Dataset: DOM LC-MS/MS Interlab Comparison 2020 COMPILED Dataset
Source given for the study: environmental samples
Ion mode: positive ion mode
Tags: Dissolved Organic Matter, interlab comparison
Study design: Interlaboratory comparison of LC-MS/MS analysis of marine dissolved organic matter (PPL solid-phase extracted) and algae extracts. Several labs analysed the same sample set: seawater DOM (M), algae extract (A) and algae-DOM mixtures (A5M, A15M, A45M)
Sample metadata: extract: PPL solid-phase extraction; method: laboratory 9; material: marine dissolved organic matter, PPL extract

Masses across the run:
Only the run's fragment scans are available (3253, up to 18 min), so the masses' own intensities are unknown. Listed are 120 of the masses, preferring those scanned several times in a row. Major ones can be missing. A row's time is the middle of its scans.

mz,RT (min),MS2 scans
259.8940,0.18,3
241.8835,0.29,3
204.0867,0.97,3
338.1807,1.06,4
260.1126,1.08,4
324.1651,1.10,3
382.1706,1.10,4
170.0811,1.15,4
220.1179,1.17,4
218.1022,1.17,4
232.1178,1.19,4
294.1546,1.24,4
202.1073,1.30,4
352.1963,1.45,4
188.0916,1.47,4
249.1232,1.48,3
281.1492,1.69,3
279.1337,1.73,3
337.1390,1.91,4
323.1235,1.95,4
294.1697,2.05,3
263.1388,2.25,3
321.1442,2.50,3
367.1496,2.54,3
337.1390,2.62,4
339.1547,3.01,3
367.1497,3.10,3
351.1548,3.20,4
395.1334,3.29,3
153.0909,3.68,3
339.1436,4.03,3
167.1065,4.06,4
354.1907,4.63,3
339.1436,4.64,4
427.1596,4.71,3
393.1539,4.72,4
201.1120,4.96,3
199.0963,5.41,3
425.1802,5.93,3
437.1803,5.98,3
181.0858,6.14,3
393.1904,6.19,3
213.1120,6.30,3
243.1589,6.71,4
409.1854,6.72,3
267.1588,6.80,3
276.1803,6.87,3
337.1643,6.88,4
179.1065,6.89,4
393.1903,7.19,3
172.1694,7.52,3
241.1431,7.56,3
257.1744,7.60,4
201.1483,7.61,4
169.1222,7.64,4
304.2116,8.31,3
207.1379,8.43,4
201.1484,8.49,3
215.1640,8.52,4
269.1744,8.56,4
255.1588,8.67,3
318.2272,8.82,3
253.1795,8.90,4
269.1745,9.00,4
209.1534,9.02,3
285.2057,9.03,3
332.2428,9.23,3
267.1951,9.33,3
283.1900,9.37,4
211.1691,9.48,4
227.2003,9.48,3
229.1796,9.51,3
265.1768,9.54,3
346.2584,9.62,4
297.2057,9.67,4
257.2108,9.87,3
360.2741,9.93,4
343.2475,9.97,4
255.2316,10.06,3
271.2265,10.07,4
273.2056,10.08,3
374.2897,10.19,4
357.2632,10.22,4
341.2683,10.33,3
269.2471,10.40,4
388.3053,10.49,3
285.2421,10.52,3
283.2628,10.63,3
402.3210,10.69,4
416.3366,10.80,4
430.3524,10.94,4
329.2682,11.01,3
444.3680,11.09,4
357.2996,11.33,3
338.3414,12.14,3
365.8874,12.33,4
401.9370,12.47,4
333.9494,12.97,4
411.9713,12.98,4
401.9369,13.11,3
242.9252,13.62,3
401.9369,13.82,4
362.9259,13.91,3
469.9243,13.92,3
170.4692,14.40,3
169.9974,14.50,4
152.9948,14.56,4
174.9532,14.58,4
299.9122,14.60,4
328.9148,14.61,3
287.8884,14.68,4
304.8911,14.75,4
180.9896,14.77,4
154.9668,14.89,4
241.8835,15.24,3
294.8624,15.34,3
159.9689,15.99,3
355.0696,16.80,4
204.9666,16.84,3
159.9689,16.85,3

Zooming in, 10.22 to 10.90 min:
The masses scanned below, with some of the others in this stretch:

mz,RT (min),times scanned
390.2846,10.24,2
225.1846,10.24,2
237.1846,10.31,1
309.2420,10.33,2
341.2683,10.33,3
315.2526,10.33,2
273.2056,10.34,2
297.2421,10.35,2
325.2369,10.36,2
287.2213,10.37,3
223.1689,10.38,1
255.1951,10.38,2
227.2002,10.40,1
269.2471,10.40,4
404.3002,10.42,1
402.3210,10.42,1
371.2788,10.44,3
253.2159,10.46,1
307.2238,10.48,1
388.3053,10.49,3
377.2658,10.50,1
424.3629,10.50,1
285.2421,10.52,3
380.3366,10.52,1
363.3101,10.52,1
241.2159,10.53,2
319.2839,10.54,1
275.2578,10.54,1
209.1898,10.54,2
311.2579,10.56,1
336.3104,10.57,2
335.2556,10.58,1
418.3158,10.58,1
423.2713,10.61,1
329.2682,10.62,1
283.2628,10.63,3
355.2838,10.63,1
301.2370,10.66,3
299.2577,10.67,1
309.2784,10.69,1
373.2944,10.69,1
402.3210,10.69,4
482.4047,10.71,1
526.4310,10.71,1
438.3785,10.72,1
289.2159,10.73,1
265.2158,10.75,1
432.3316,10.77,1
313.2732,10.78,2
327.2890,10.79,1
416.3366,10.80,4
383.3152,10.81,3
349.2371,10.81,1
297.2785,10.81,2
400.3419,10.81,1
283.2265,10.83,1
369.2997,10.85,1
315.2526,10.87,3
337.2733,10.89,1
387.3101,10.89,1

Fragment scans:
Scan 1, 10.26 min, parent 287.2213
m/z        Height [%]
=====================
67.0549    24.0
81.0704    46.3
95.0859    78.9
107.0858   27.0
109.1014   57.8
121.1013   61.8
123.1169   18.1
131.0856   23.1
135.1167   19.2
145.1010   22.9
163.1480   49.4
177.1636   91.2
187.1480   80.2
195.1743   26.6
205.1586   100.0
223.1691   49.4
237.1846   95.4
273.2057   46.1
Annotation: Ion C16H31O4+, likely [M+H]+ of C16H30O4; structure open. Likely class: Fatty Acyls.
Structure candidates for C16H30O4 [M+H]+, most likely first: Dimethyl tetradecanedioate, COC(=O)CCCCCCCCCCCCC(=O)OC (0.13); not listed (0.87)
Annotated peaks: 273.2057 = C15H29O4+ loss of CH2; 237.1846 = C15H25O2+; 223.1691 = C14H23O2+; 205.1586 = C14H21O+; 195.1743 = C13H23O+ loss of C3H8O3; 187.1480 = C14H19+; 177.1636 = C13H21+; 145.1010 = C11H13+; 135.1167 = C10H15+; 131.0856 = C10H11+; 123.1169 = C9H15+; 121.1013 = C9H13+; 109.1014 = C8H13+; 107.0858 = C8H11+; 95.0859 = C7H11+; 81.0704 = C6H9+; 67.0549 = C5H7+

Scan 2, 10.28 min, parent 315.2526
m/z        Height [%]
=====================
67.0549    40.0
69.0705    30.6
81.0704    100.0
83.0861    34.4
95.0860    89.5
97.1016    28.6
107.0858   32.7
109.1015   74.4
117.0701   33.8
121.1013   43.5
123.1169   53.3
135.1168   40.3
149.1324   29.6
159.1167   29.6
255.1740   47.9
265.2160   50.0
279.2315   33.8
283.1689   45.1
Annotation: Ion C18H35O4+, likely [M+H]+ of C18H34O4; structure open.
Annotated peaks: 265.2160 = C17H29O2+; 159.1167 = C12H15+; 149.1324 = C11H17+; 135.1168 = C10H15+; 123.1169 = C9H15+; 121.1013 = C9H13+; 117.0701 = C9H9+; 109.1015 = C8H13+; 107.0858 = C8H11+; 97.1016 = C7H13+; 95.0860 = C7H11+; 83.0861 = C6H11+; 81.0704 = C6H9+; 69.0705 = C5H9+; 67.0549 = C5H7+

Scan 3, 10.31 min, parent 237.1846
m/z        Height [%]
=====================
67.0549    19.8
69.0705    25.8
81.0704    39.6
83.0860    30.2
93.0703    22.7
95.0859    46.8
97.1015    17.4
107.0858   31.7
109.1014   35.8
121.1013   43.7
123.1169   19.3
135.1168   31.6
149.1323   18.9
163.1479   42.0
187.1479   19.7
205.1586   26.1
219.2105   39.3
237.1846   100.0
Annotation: The ion is C15H25O2+.
Annotated peaks: 237.1846 = precursor; 205.1586 = C14H21O+ loss of CH4O; 187.1479 = C14H19+; 163.1479 = C12H19+ loss of C3H6O2; 149.1323 = C11H17+ loss of C4H8O2; 135.1168 = C10H15+; 123.1169 = C9H15+; 121.1013 = C9H13+; 109.1014 = C8H13+; 107.0858 = C8H11+; 97.1015 = C7H13+; 95.0859 = C7H11+; 93.0703 = C7H9+; 83.0860 = C6H11+; 81.0704 = C6H9+; 69.0705 = C5H9+; 67.0549 = C5H7+

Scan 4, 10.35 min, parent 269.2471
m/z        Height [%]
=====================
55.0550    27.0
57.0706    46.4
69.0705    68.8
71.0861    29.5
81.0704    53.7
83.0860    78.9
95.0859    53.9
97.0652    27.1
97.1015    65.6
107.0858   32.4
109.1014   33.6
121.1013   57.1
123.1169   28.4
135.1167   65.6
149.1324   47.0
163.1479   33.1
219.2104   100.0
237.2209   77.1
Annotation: The ion is C17H33O2+. Likely class: Fatty Acyls.
Annotated peaks: 237.2209 = C16H29O+ loss of CH4O; 219.2104 = C16H27+; 135.1167 = C10H15+; 123.1169 = C9H15+; 121.1013 = C9H13+; 109.1014 = C8H13+; 107.0858 = C8H11+; 97.1015 = C7H13+; 97.0652 = C6H9O+; 95.0859 = C7H11+; 83.0860 = C6H11+; 81.0704 = C6H9+; 71.0861 = C5H11+; 69.0705 = C5H9+; 57.0706 = C4H9+; 55.0550 = C4H7+

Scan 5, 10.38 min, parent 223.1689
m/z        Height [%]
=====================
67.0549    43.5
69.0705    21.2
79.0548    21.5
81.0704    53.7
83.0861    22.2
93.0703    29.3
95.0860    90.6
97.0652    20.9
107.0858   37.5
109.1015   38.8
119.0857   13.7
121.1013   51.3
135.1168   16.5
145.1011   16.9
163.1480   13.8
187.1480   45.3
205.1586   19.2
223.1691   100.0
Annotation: The ion is C14H23O2+.
Annotated peaks: 223.1691 = precursor; 205.1586 = C14H21O+ loss of H2O; 187.1480 = C14H19+ loss of 2 H2O; 163.1480 = C12H19+ loss of C2H4O2; 145.1011 = C11H13+; 135.1168 = C10H15+ loss of C4H8O2; 121.1013 = C9H13+; 119.0857 = C9H11+; 109.1015 = C8H13+; 107.0858 = C8H11+; 97.0652 = C6H9O+; 95.0860 = C7H11+; 93.0703 = C7H9+; 83.0861 = C6H11+; 81.0704 = C6H9+; 79.0548 = C6H7+; 69.0705 = C5H9+; 67.0549 = C5H7+

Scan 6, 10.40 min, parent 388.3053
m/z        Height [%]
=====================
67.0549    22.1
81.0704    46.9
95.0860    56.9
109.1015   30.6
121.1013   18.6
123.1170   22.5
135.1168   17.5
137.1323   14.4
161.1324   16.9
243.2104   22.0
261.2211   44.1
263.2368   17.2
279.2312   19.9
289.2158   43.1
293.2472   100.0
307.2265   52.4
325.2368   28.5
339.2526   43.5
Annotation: Ion C21H42NO5+, likely [M+NH4]+ of C21H38O5; structure open.
Annotated peaks: 263.2368 = C18H31O+; 261.2211 = C18H29O+; 243.2104 = C18H27+; 161.1324 = C12H17+; 137.1323 = C10H17+; 135.1168 = C10H15+; 123.1170 = C9H15+; 121.1013 = C9H13+; 109.1015 = C8H13+; 95.0860 = C7H11+; 81.0704 = C6H9+; 67.0549 = C5H7+

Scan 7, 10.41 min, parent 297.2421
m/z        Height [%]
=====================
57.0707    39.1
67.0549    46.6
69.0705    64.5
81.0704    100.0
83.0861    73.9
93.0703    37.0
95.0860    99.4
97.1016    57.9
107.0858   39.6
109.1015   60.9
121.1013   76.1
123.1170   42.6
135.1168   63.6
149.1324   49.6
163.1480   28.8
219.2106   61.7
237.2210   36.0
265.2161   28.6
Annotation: Comes out with scan 2, and the two masses fit one molecule, C18H34O4, as [M+H]+ there and [M+H-H2O]+ here. The ion is then C18H33O3+.
Annotated peaks: 265.2161 = C17H29O2+ loss of CH4O; 237.2210 = C16H29O+ loss of C2H4O2; 219.2106 = C16H27+ loss of C2H6O3; 163.1480 = C12H19+; 149.1324 = C11H17+; 135.1168 = C10H15+; 123.1170 = C9H15+; 121.1013 = C9H13+; 109.1015 = C8H13+; 107.0858 = C8H11+; 97.1016 = C7H13+; 95.0860 = C7H11+; 93.0703 = C7H9+; 83.0861 = C6H11+; 81.0704 = C6H9+; 69.0705 = C5H9+; 67.0549 = C5H7+; 57.0707 = C4H9+

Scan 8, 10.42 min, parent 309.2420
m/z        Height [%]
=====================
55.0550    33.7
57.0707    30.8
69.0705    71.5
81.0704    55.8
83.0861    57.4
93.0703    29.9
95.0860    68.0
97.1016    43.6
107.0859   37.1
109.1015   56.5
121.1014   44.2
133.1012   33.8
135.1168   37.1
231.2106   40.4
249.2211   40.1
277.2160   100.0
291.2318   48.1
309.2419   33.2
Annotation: The ion is C19H33O3+.
Annotated peaks: 309.2419 = precursor; 291.2318 = C19H31O2+ loss of H2O; 277.2160 = C18H29O2+ loss of CH4O; 249.2211 = C17H29O+ loss of C2H4O2; 231.2106 = C17H27+ loss of C2H6O3; 135.1168 = C10H15+; 133.1012 = C10H13+; 121.1014 = C9H13+; 109.1015 = C8H13+; 107.0859 = C8H11+; 97.1016 = C7H13+; 95.0860 = C7H11+; 93.0703 = C7H9+; 83.0861 = C6H11+; 81.0704 = C6H9+; 69.0705 = C5H9+; 57.0707 = C4H9+; 55.0550 = C4H7+

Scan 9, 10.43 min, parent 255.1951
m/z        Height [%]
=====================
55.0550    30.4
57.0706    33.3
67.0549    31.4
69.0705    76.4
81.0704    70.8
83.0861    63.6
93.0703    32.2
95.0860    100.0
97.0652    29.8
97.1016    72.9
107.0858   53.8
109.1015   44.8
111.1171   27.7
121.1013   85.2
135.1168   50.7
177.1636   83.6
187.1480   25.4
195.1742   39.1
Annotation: [M+H-H2O]+ of C15H28O4; a weak lead is 14-methoxy-14-oxotetradecanoic acid, COC(=O)CCCCCCCCCCCCC(=O)O or something close to it.
Structure candidates for C15H28O4 [M+H-H2O]+, most likely first: 14-methoxy-14-oxotetradecanoic acid, COC(=O)CCCCCCCCCCCCC(=O)O (0.37); not listed (0.63)
Annotated peaks: 195.1742 = C13H23O+ loss of C2H4O2; 187.1480 = C14H19+; 177.1636 = C13H21+ loss of C2H6O3; 135.1168 = C10H15+; 121.1013 = C9H13+; 111.1171 = C8H15+; 109.1015 = C8H13+; 107.0858 = C8H11+; 97.1016 = C7H13+; 97.0652 = C6H9O+; 95.0860 = C7H11+; 93.0703 = C7H9+; 83.0861 = C6H11+; 81.0704 = C6H9+; 69.0705 = C5H9+; 67.0549 = C5H7+; 57.0706 = C4H9+; 55.0550 = C4H7+

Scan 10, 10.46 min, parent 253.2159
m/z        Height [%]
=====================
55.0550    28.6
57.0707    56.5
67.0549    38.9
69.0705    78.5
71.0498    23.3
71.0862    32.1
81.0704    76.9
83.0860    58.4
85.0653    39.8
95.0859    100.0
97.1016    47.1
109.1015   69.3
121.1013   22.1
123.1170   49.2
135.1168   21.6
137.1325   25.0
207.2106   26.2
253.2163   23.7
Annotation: The ion is C16H29O2+.
Annotated peaks: 253.2163 = precursor; 207.2106 = C15H27+ loss of CH2O2; 137.1325 = C10H17+; 135.1168 = C10H15+; 123.1170 = C9H15+; 121.1013 = C9H13+; 109.1015 = C8H13+; 97.1016 = C7H13+; 95.0859 = C7H11+; 85.0653 = C5H9O+; 83.0860 = C6H11+; 81.0704 = C6H9+; 71.0862 = C5H11+; 71.0498 = C4H7O+; 69.0705 = C5H9+; 67.0549 = C5H7+; 57.0707 = C4H9+; 55.0550 = C4H7+

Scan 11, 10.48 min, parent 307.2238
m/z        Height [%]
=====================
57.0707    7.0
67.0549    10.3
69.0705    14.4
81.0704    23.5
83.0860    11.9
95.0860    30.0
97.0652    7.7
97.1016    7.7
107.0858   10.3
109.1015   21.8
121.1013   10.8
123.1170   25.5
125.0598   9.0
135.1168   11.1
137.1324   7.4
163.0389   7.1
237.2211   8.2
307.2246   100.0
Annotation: The ion is C17H32NaO3+. This ion alone may not settle the call.
Annotated peaks: 307.2246 = precursor; 237.2211 = C16H29O+ loss of CH3NaO2; 137.1324 = C10H17+; 135.1168 = C10H15+; 125.0598 = C7H9O2+; 123.1170 = C9H15+; 121.1013 = C9H13+; 109.1015 = C8H13+; 107.0858 = C8H11+; 97.1016 = C7H13+; 97.0652 = C6H9O+; 95.0860 = C7H11+; 83.0860 = C6H11+; 81.0704 = C6H9+; 69.0705 = C5H9+; 67.0549 = C5H7+; 57.0707 = C4H9+

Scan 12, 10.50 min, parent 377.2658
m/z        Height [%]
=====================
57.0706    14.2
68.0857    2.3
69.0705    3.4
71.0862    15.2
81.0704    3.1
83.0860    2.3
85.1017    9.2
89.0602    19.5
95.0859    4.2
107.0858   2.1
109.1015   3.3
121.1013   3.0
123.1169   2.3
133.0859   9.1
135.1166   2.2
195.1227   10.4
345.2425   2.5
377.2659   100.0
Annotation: Ion C21H38NaO4+, likely [M+Na]+ of C21H38O4; structure open.
Structure candidates for C21H38O4 [M+Na]+, most likely first: CCCCCC(C)(O)CCC1CCC(=O)C1CCCCCCC(=O)O (0.08); not listed (0.92)
Annotated peaks: 377.2659 = precursor; 135.1166 = C10H15+; 123.1169 = C9H15+; 121.1013 = C9H13+; 109.1015 = C8H13+; 107.0858 = C8H11+; 95.0859 = C7H11+; 85.1017 = C6H13+; 83.0860 = C6H11+; 81.0704 = C6H9+; 71.0862 = C5H11+; 69.0705 = C5H9+; 57.0706 = C4H9+

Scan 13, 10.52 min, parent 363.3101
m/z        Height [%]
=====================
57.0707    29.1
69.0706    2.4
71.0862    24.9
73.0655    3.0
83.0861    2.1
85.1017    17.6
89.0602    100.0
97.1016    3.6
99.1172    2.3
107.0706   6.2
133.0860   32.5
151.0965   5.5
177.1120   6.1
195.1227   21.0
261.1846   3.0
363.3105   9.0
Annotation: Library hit: 3,6,9,12-Tetraoxatetracosan-1-ol; C20H42O5; [M+H]+; C(CCCCC)CCCCCCOCCOCCOCCOCCO. Chain isomers are possible.
Annotated peaks: 363.3105 = precursor; 195.1227 = C8H19O5+; 151.0965 = C6H15O4+; 107.0706 = C4H11O3+; 99.1172 = C7H15+; 97.1016 = C7H13+; 85.1017 = C6H13+; 83.0861 = C6H11+; 73.0655 = C4H9O+; 71.0862 = C5H11+; 69.0706 = C5H9+; 57.0707 = C4H9+

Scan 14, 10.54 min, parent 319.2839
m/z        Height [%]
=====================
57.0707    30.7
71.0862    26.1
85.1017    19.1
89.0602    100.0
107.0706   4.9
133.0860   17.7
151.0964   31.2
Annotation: Triethylene Glycol Monododecyl Ether, C18H38O4, [M+H]+, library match (level 2). SMILES C(O)COCCOCCOCCCCCCCCCCCC The spectrum does not place double bonds or branches.
Annotated peaks: 151.0964 = C6H15O4+; 107.0706 = C4H11O3+; 85.1017 = C6H13+; 71.0862 = C5H11+; 57.0707 = C4H9+

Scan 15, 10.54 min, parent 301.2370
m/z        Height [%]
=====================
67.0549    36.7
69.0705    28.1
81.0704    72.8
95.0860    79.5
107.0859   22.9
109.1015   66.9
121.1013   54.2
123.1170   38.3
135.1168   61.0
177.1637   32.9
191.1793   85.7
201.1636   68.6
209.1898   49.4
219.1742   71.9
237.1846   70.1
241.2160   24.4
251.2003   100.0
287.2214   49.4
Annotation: Ion C17H33O4+, likely [M+H]+ of C17H32O4; structure open.
Annotated peaks: 287.2214 = C16H31O4+ loss of CH2; 251.2003 = C16H27O2+; 241.2160 = C15H29O2+ loss of C2H4O2; 237.1846 = C15H25O2+; 219.1742 = C15H23O+; 209.1898 = C14H25O+ loss of C3H8O3; 201.1636 = C15H21+; 191.1793 = C14H23+; 135.1168 = C10H15+; 123.1170 = C9H15+; 121.1013 = C9H13+; 109.1015 = C8H13+; 107.0859 = C8H11+; 95.0860 = C7H11+; 81.0704 = C6H9+; 69.0705 = C5H9+; 67.0549 = C5H7+

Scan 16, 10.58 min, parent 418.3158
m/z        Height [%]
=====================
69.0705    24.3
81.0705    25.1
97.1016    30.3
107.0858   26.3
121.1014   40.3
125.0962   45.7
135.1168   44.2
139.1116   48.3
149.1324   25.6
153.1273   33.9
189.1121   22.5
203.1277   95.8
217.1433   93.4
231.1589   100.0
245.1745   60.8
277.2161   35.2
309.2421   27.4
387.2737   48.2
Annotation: Ion C22H44NO6+, likely [M+NH4]+ of C22H40O6; structure open.
Annotated peaks: 245.1745 = C13H25O4+; 231.1589 = C12H23O4+; 217.1433 = C11H21O4+; 203.1277 = C10H19O4+; 189.1121 = C9H17O4+; 153.1273 = C10H17O+; 149.1324 = C11H17+; 139.1116 = C9H15O+; 135.1168 = C10H15+; 125.0962 = C8H13O+; 121.1014 = C9H13+; 107.0858 = C8H11+; 97.1016 = C7H13+; 81.0705 = C6H9+; 69.0705 = C5H9+

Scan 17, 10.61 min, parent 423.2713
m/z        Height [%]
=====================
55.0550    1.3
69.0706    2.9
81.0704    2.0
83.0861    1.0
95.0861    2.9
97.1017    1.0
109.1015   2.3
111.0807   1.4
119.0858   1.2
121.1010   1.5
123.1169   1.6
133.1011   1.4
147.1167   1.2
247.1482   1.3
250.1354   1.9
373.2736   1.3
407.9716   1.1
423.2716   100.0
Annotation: Appears at about the same time as scan 16, and the two masses fit one molecule, C22H40O6, as [M+NH4]+ there and [M+Na]+ here. That would make the ion C22H40NaO6+.
Annotated peaks: 423.2716 = precursor; 147.1167 = C11H15+; 133.1011 = C10H13+; 123.1169 = C9H15+; 121.1010 = C9H13+; 119.0858 = C9H11+; 111.0807 = C7H11O+; 109.1015 = C8H13+; 97.1017 = C7H13+; 95.0861 = C7H11+; 83.0861 = C6H11+; 81.0704 = C6H9+; 69.0706 = C5H9+; 55.0550 = C4H7+

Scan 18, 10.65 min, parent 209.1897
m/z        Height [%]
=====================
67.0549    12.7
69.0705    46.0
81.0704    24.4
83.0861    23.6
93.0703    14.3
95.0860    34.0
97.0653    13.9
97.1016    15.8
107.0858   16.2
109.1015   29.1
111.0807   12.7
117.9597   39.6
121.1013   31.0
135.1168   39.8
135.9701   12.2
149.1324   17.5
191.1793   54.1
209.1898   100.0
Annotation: Ion C14H25O+, likely [M+H-H2O]+ of C14H26O2; structure open.
Annotated peaks: 209.1898 = precursor; 191.1793 = C14H23+ loss of H2O; 149.1324 = C11H17+ loss of C3H8O; 135.1168 = C10H15+ loss of C4H10O; 121.1013 = C9H13+ loss of C5H12O; 111.0807 = C7H11O+ loss of C7H14; 109.1015 = C8H13+; 107.0858 = C8H11+; 97.1016 = C7H13+; 97.0653 = C6H9O+; 95.0860 = C7H11+; 93.0703 = C7H9+; 83.0861 = C6H11+; 81.0704 = C6H9+; 69.0705 = C5H9+; 67.0549 = C5H7+

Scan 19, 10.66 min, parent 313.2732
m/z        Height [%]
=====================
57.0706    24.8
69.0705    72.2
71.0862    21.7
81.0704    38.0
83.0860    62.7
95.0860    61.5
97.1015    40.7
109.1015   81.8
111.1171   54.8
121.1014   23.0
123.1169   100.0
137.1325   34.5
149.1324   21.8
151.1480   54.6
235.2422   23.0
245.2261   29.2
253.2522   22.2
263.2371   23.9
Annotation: The ion is C19H37O3+.
Annotated peaks: 263.2371 = C18H31O+; 245.2261 = C18H29+; 235.2422 = C17H31+ loss of C2H6O3; 151.1480 = C11H19+; 149.1324 = C11H17+; 137.1325 = C10H17+; 123.1169 = C9H15+; 121.1014 = C9H13+; 111.1171 = C8H15+; 109.1015 = C8H13+; 97.1015 = C7H13+; 95.0860 = C7H11+; 83.0860 = C6H11+; 81.0704 = C6H9+; 71.0862 = C5H11+; 69.0705 = C5H9+; 57.0706 = C4H9+

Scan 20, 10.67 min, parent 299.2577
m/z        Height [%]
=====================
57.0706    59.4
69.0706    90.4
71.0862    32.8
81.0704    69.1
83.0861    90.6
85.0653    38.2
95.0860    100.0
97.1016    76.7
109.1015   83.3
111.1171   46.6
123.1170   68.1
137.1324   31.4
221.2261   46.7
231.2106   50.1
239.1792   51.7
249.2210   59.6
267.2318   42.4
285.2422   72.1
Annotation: The ion is C18H35O3+.
Annotated peaks: 285.2422 = C17H33O3+ loss of CH2; 267.2318 = C17H31O2+ loss of CH4O; 249.2210 = C17H29O+; 231.2106 = C17H27+; 221.2261 = C16H29+ loss of C2H6O3; 137.1324 = C10H17+; 123.1170 = C9H15+; 111.1171 = C8H15+; 109.1015 = C8H13+; 97.1016 = C7H13+; 95.0860 = C7H11+; 85.0653 = C5H9O+; 83.0861 = C6H11+; 81.0704 = C6H9+; 71.0862 = C5H11+; 69.0706 = C5H9+; 57.0706 = C4H9+

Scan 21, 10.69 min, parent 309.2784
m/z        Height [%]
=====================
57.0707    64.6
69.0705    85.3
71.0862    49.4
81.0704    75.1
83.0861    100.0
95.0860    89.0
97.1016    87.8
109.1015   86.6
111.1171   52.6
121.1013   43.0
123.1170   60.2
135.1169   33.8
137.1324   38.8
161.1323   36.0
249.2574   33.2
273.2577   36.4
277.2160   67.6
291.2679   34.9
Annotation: The ion is C20H37O2+.
Annotated peaks: 273.2577 = C20H33+ loss of 2 H2O; 249.2574 = C18H33+ loss of C2H4O2; 161.1323 = C12H17+; 137.1324 = C10H17+; 135.1169 = C10H15+; 123.1170 = C9H15+; 121.1013 = C9H13+; 111.1171 = C8H15+; 109.1015 = C8H13+; 97.1016 = C7H13+; 95.0860 = C7H11+; 83.0861 = C6H11+; 81.0704 = C6H9+; 71.0862 = C5H11+; 69.0705 = C5H9+; 57.0707 = C4H9+

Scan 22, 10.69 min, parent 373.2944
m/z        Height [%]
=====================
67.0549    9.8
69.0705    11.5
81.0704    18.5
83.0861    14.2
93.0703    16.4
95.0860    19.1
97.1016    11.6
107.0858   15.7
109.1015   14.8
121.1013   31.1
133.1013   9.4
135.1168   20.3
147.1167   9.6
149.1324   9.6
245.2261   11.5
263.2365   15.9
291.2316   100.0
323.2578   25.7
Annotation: Ion C21H41O5+, likely [M+H]+ of C21H40O5; structure open.
Annotated peaks: 245.2261 = C18H29+; 149.1324 = C11H17+; 147.1167 = C11H15+; 135.1168 = C10H15+; 133.1013 = C10H13+; 121.1013 = C9H13+; 109.1015 = C8H13+; 107.0858 = C8H11+; 97.1016 = C7H13+; 95.0860 = C7H11+; 93.0703 = C7H9+; 83.0861 = C6H11+; 81.0704 = C6H9+; 69.0705 = C5H9+; 67.0549 = C5H7+

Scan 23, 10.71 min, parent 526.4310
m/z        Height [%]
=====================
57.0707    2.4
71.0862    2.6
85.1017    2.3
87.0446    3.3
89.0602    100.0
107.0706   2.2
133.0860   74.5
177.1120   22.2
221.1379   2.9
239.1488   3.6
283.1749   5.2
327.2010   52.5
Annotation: Ion C27H60NO8+, likely [M+NH4]+ of C27H56O8; structure open.
Structure candidates for C27H56O8 [M+NH4]+, most likely first: CCCCCCCCCCCCCOCCOCCOCCOCCOCCOCCOCCO (0.19); CCCCCCCCCCCC(C)OCCOCCOCCOCCOCCOCCOCCO (in silico) (0.10); not listed (0.71)
Annotated peaks: 283.1749 = C12H27O7+

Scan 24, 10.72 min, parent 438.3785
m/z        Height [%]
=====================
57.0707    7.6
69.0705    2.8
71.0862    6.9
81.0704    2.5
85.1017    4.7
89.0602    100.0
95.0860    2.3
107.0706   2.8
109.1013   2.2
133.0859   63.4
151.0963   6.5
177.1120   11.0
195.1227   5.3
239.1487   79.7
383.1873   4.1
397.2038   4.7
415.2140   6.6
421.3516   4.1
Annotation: Ion C23H52NO6+, likely [M+NH4]+ of C23H48O6; structure open.
Structure candidates for C23H48O6 [M+NH4]+, most likely first: 2-[2-[2-[2-(2-tridecoxyethoxy)ethoxy]ethoxy]ethoxy]ethanol, CCCCCCCCCCCCCOCCOCCOCCOCCOCCO (0.22); CCCCCCCCCCCC(C)OCCOCCOCCOCCOCCO (in silico) (0.05); not listed (0.73)
Annotated peaks: 239.1487 = C10H23O6+; 195.1227 = C8H19O5+; 151.0963 = C6H15O4+; 85.1017 = C6H13+; 71.0862 = C5H11+; 57.0707 = C4H9+

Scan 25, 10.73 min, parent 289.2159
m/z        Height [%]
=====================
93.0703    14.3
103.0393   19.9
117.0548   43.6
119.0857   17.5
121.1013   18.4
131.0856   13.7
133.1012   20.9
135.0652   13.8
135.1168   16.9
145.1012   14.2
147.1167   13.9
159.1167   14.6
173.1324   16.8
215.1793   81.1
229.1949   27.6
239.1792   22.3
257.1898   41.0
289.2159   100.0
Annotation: The ion is C19H29O2+.
Annotated peaks: 289.2159 = precursor; 257.1898 = C18H25O+ loss of CH4O; 239.1792 = C18H23+; 229.1949 = C17H25+ loss of C2H4O2; 215.1793 = C16H23+ loss of C3H6O2; 173.1324 = C13H17+; 159.1167 = C12H15+; 147.1167 = C11H15+; 145.1012 = C11H13+; 135.1168 = C10H15+; 133.1012 = C10H13+; 131.0856 = C10H11+; 121.1013 = C9H13+; 119.0857 = C9H11+; 93.0703 = C7H9+

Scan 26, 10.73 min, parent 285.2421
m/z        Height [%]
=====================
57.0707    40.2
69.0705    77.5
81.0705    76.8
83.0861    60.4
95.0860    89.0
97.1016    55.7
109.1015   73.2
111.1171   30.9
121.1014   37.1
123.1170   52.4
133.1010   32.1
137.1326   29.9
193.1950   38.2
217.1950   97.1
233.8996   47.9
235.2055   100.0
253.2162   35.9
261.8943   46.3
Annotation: The ion is C17H33O3+.
Annotated peaks: 253.2162 = C16H29O2+ loss of CH4O; 235.2055 = C16H27O+; 217.1950 = C16H25+; 193.1950 = C14H25+ loss of C3H8O3; 137.1326 = C10H17+; 133.1010 = C10H13+; 123.1170 = C9H15+; 121.1014 = C9H13+; 111.1171 = C8H15+; 109.1015 = C8H13+; 97.1016 = C7H13+; 95.0860 = C7H11+; 83.0861 = C6H11+; 81.0705 = C6H9+; 69.0705 = C5H9+; 57.0707 = C4H9+

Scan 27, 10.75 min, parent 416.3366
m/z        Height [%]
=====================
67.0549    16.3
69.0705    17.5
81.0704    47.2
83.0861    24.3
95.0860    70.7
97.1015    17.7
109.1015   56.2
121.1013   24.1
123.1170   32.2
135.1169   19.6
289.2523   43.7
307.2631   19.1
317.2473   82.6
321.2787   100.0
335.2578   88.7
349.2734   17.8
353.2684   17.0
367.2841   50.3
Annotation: Ion C23H46NO5+, likely [M+NH4]+ of C23H42O5; structure open.
Annotated peaks: 321.2787 = C21H37O2+; 307.2631 = C20H35O2+; 135.1169 = C10H15+; 123.1170 = C9H15+; 121.1013 = C9H13+; 109.1015 = C8H13+; 97.1015 = C7H13+; 95.0860 = C7H11+; 83.0861 = C6H11+; 81.0704 = C6H9+; 69.0705 = C5H9+; 67.0549 = C5H7+

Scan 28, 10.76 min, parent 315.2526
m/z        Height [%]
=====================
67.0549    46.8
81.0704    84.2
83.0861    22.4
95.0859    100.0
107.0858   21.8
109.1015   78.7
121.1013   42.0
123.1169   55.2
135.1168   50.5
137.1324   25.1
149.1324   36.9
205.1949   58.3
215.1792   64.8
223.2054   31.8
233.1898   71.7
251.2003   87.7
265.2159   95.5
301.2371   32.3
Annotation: Ion C18H35O4+, likely [M+H]+ of C18H34O4; structure open.
Annotated peaks: 265.2159 = C17H29O2+; 251.2003 = C16H27O2+; 233.1898 = C16H25O+; 223.2054 = C15H27O+ loss of C3H8O3; 215.1792 = C16H23+; 205.1949 = C15H25+; 149.1324 = C11H17+; 137.1324 = C10H17+; 135.1168 = C10H15+; 123.1169 = C9H15+; 121.1013 = C9H13+; 109.1015 = C8H13+; 107.0858 = C8H11+; 95.0859 = C7H11+; 83.0861 = C6H11+; 81.0704 = C6H9+; 67.0549 = C5H7+

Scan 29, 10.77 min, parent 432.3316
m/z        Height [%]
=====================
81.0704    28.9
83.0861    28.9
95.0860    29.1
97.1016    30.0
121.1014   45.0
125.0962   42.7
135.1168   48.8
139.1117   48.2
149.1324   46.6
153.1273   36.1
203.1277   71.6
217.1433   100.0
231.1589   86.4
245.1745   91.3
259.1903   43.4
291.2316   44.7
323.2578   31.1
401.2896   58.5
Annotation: Ion C23H46NO6+, likely [M+NH4]+ of C23H42O6; structure open.
Annotated peaks: 259.1903 = C14H27O4+; 245.1745 = C13H25O4+; 231.1589 = C12H23O4+; 217.1433 = C11H21O4+; 203.1277 = C10H19O4+; 153.1273 = C10H17O+; 149.1324 = C11H17+; 139.1117 = C9H15O+; 135.1168 = C10H15+; 125.0962 = C8H13O+; 121.1014 = C9H13+; 97.1016 = C7H13+; 95.0860 = C7H11+; 83.0861 = C6H11+; 81.0704 = C6H9+

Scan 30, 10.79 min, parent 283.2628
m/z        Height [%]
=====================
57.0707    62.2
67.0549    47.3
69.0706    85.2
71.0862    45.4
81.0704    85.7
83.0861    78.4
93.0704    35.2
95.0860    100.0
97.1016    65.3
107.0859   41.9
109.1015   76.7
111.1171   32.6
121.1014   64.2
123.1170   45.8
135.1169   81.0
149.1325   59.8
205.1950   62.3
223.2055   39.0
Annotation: Ion C18H35O2+, likely [M+H]+ of C18H34O2; structure open.
Annotated peaks: 223.2055 = C15H27O+ loss of C3H8O; 205.1950 = C15H25+; 149.1325 = C11H17+; 135.1169 = C10H15+; 123.1170 = C9H15+; 121.1014 = C9H13+; 111.1171 = C8H15+; 109.1015 = C8H13+; 107.0859 = C8H11+; 97.1016 = C7H13+; 95.0860 = C7H11+; 93.0704 = C7H9+; 83.0861 = C6H11+; 81.0704 = C6H9+; 71.0862 = C5H11+; 69.0706 = C5H9+; 67.0549 = C5H7+; 57.0707 = C4H9+

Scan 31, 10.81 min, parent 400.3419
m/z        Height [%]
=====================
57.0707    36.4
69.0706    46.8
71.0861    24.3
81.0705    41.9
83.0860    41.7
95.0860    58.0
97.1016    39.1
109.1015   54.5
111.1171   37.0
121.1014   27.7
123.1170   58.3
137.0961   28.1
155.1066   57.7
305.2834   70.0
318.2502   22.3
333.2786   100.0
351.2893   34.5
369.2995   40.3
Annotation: Ion C23H46NO4+, likely [M+NH4]+ of C23H42O4; structure open.
Annotated peaks: 351.2893 = C22H39O3+; 155.1066 = C9H15O2+; 137.0961 = C9H13O+; 123.1170 = C9H15+; 121.1014 = C9H13+; 111.1171 = C8H15+; 109.1015 = C8H13+; 97.1016 = C7H13+; 95.0860 = C7H11+; 83.0860 = C6H11+; 81.0705 = C6H9+; 71.0861 = C5H11+; 69.0706 = C5H9+; 57.0707 = C4H9+

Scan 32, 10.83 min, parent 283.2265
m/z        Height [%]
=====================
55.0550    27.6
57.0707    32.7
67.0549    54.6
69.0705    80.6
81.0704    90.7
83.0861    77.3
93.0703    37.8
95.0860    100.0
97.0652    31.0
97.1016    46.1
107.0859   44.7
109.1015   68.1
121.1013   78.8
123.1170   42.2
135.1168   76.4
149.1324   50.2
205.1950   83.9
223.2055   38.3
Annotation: The ion is C17H31O3+.
Annotated peaks: 223.2055 = C15H27O+ loss of C2H4O2; 205.1950 = C15H25+ loss of C2H6O3; 149.1324 = C11H17+; 135.1168 = C10H15+; 123.1170 = C9H15+; 121.1013 = C9H13+; 109.1015 = C8H13+; 107.0859 = C8H11+; 97.1016 = C7H13+; 97.0652 = C6H9O+; 95.0860 = C7H11+; 93.0703 = C7H9+; 83.0861 = C6H11+; 81.0704 = C6H9+; 69.0705 = C5H9+; 67.0549 = C5H7+; 57.0707 = C4H9+; 55.0550 = C4H7+

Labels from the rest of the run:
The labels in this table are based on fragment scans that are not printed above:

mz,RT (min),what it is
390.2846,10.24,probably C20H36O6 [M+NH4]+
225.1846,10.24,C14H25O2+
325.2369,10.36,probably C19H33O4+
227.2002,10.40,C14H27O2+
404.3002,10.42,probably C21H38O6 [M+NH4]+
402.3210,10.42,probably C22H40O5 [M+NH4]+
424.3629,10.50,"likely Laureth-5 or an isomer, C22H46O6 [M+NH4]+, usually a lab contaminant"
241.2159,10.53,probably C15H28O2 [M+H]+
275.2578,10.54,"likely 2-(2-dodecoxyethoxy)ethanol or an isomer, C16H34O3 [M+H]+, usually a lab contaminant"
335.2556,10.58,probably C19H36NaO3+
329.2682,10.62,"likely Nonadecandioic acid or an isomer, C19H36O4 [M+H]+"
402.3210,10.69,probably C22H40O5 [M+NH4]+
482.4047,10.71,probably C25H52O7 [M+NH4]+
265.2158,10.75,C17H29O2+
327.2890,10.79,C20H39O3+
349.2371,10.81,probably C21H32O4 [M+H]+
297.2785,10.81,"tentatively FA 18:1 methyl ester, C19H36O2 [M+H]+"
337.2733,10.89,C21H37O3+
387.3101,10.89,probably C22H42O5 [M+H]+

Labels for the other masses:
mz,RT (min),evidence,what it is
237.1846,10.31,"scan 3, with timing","probably [M+H-2H2O]+ of the molecule that gives 255.1951 (tentatively 14-methoxy-14-oxotetradecanoic acid or an isomer), though it lies in a PEG-type series"
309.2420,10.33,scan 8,C19H33O3+
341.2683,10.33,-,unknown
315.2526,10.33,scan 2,probably C18H34O4 [M+H]+
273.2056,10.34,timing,"probably [M+H]+ of the molecule that gives 255.1951 (tentatively 14-methoxy-14-oxotetradecanoic acid or an isomer), though it lies in a PEG-type series"
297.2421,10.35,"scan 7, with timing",probably [M+H-H2O]+ of the molecule that gives 315.2526 (C18H34O4)
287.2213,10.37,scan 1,probably C16H30O4 [M+H]+
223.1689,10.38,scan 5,C14H23O2+
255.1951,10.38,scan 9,"tentatively 14-methoxy-14-oxotetradecanoic acid or an isomer, C15H28O4 [M+H-H2O]+, though it lies in a PEG-type series"
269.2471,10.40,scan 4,C17H33O2+
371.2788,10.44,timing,probably [M+H]+ of the molecule that gives 388.3053 (C21H38O5)
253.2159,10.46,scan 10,C16H29O2+
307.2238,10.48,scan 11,probably C17H32NaO3+
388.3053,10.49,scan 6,probably C21H38O5 [M+NH4]+
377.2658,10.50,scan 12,probably C21H38O4 [M+Na]+
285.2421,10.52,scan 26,C17H33O3+
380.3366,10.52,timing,"probably [M+NH4]+ of the molecule that gives 363.3101 (putatively 3,6,9,12-Tetraoxatetracosan-1-ol or an isomer), usually a lab contaminant"
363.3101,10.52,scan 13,"putatively 3,6,9,12-Tetraoxatetracosan-1-ol or an isomer, C20H42O5 [M+H]+, usually a lab contaminant"
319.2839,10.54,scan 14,"putatively Triethylene Glycol Monododecyl Ether or an isomer, C18H38O4 [M+H]+, usually a lab contaminant"
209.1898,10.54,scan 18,probably C14H26O2 [M+H-H2O]+
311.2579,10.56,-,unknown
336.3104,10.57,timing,"probably [M+NH4]+ of the molecule that gives 319.2839 (putatively Triethylene Glycol Monododecyl Ether or an isomer), usually a lab contaminant"
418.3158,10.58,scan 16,probably C22H40O6 [M+NH4]+
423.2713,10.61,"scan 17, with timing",probably [M+Na]+ of the molecule that gives 418.3158 (C22H40O6)
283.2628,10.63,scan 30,probably C18H34O2 [M+H]+
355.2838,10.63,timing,probably [M+H-H2O]+ of the molecule that gives 373.2944 (C21H40O5)
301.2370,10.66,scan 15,probably C17H32O4 [M+H]+
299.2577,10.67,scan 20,C18H35O3+
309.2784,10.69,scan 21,C20H37O2+
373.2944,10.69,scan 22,probably C21H40O5 [M+H]+
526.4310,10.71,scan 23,probably C27H56O8 [M+NH4]+
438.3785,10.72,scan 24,probably C23H48O6 [M+NH4]+
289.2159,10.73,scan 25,C19H29O2+
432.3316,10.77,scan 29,probably C23H42O6 [M+NH4]+
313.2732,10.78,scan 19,C19H37O3+
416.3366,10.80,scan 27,probably C23H42O5 [M+NH4]+
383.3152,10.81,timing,probably [M+H]+ of the molecule that gives 400.3419 (C23H42O4)
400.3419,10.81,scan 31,probably C23H42O4 [M+NH4]+
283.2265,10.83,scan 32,C17H31O3+
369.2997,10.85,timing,probably [M+H-H2O]+ of the molecule that gives 387.3101 (C22H42O5)
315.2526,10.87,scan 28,probably C18H34O4 [M+H]+

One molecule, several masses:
- At 10.33 min, 2 masses probably come from one molecule, C18H34O4: 315.2526 [M+H]+ and 297.2421 [M+H-H2O]+.
- At 10.38 min, 3 masses probably come from one molecule, tentatively 14-methoxy-14-oxotetradecanoic acid or an isomer (C15H28O4), though it lies in a PEG-type series: 255.1951 [M+H-H2O]+, 273.2056 [M+H]+ and 237.1846 [M+H-2H2O]+.
- At 10.49 min, 2 masses probably come from one molecule, C21H38O5: 388.3053 [M+NH4]+ and 371.2788 [M+H]+.
- At 10.52 min, 2 masses probably come from one molecule, putatively 3,6,9,12-Tetraoxatetracosan-1-ol or an isomer (C20H42O5), usually a lab contaminant: 363.3101 [M+H]+ and 380.3366 [M+NH4]+.
- At 10.54 min, 2 masses probably come from one molecule, putatively Triethylene Glycol Monododecyl Ether or an isomer (C18H38O4), usually a lab contaminant: 319.2839 [M+H]+ and 336.3104 [M+NH4]+.
- At 10.58 min, 2 masses probably come from one molecule, C22H40O6: 418.3158 [M+NH4]+ and 423.2713 [M+Na]+.
- At 10.69 min, 2 masses probably come from one molecule, C21H40O5: 373.2944 [M+H]+ and 355.2838 [M+H-H2O]+.
- At 10.81 min, 2 masses probably come from one molecule, C23H42O4: 400.3419 [M+NH4]+ and 383.3152 [M+H]+.
- At 10.89 min, 2 masses probably come from one molecule, C22H42O5: 387.3101 [M+H]+ and 369.2997 [M+H-H2O]+.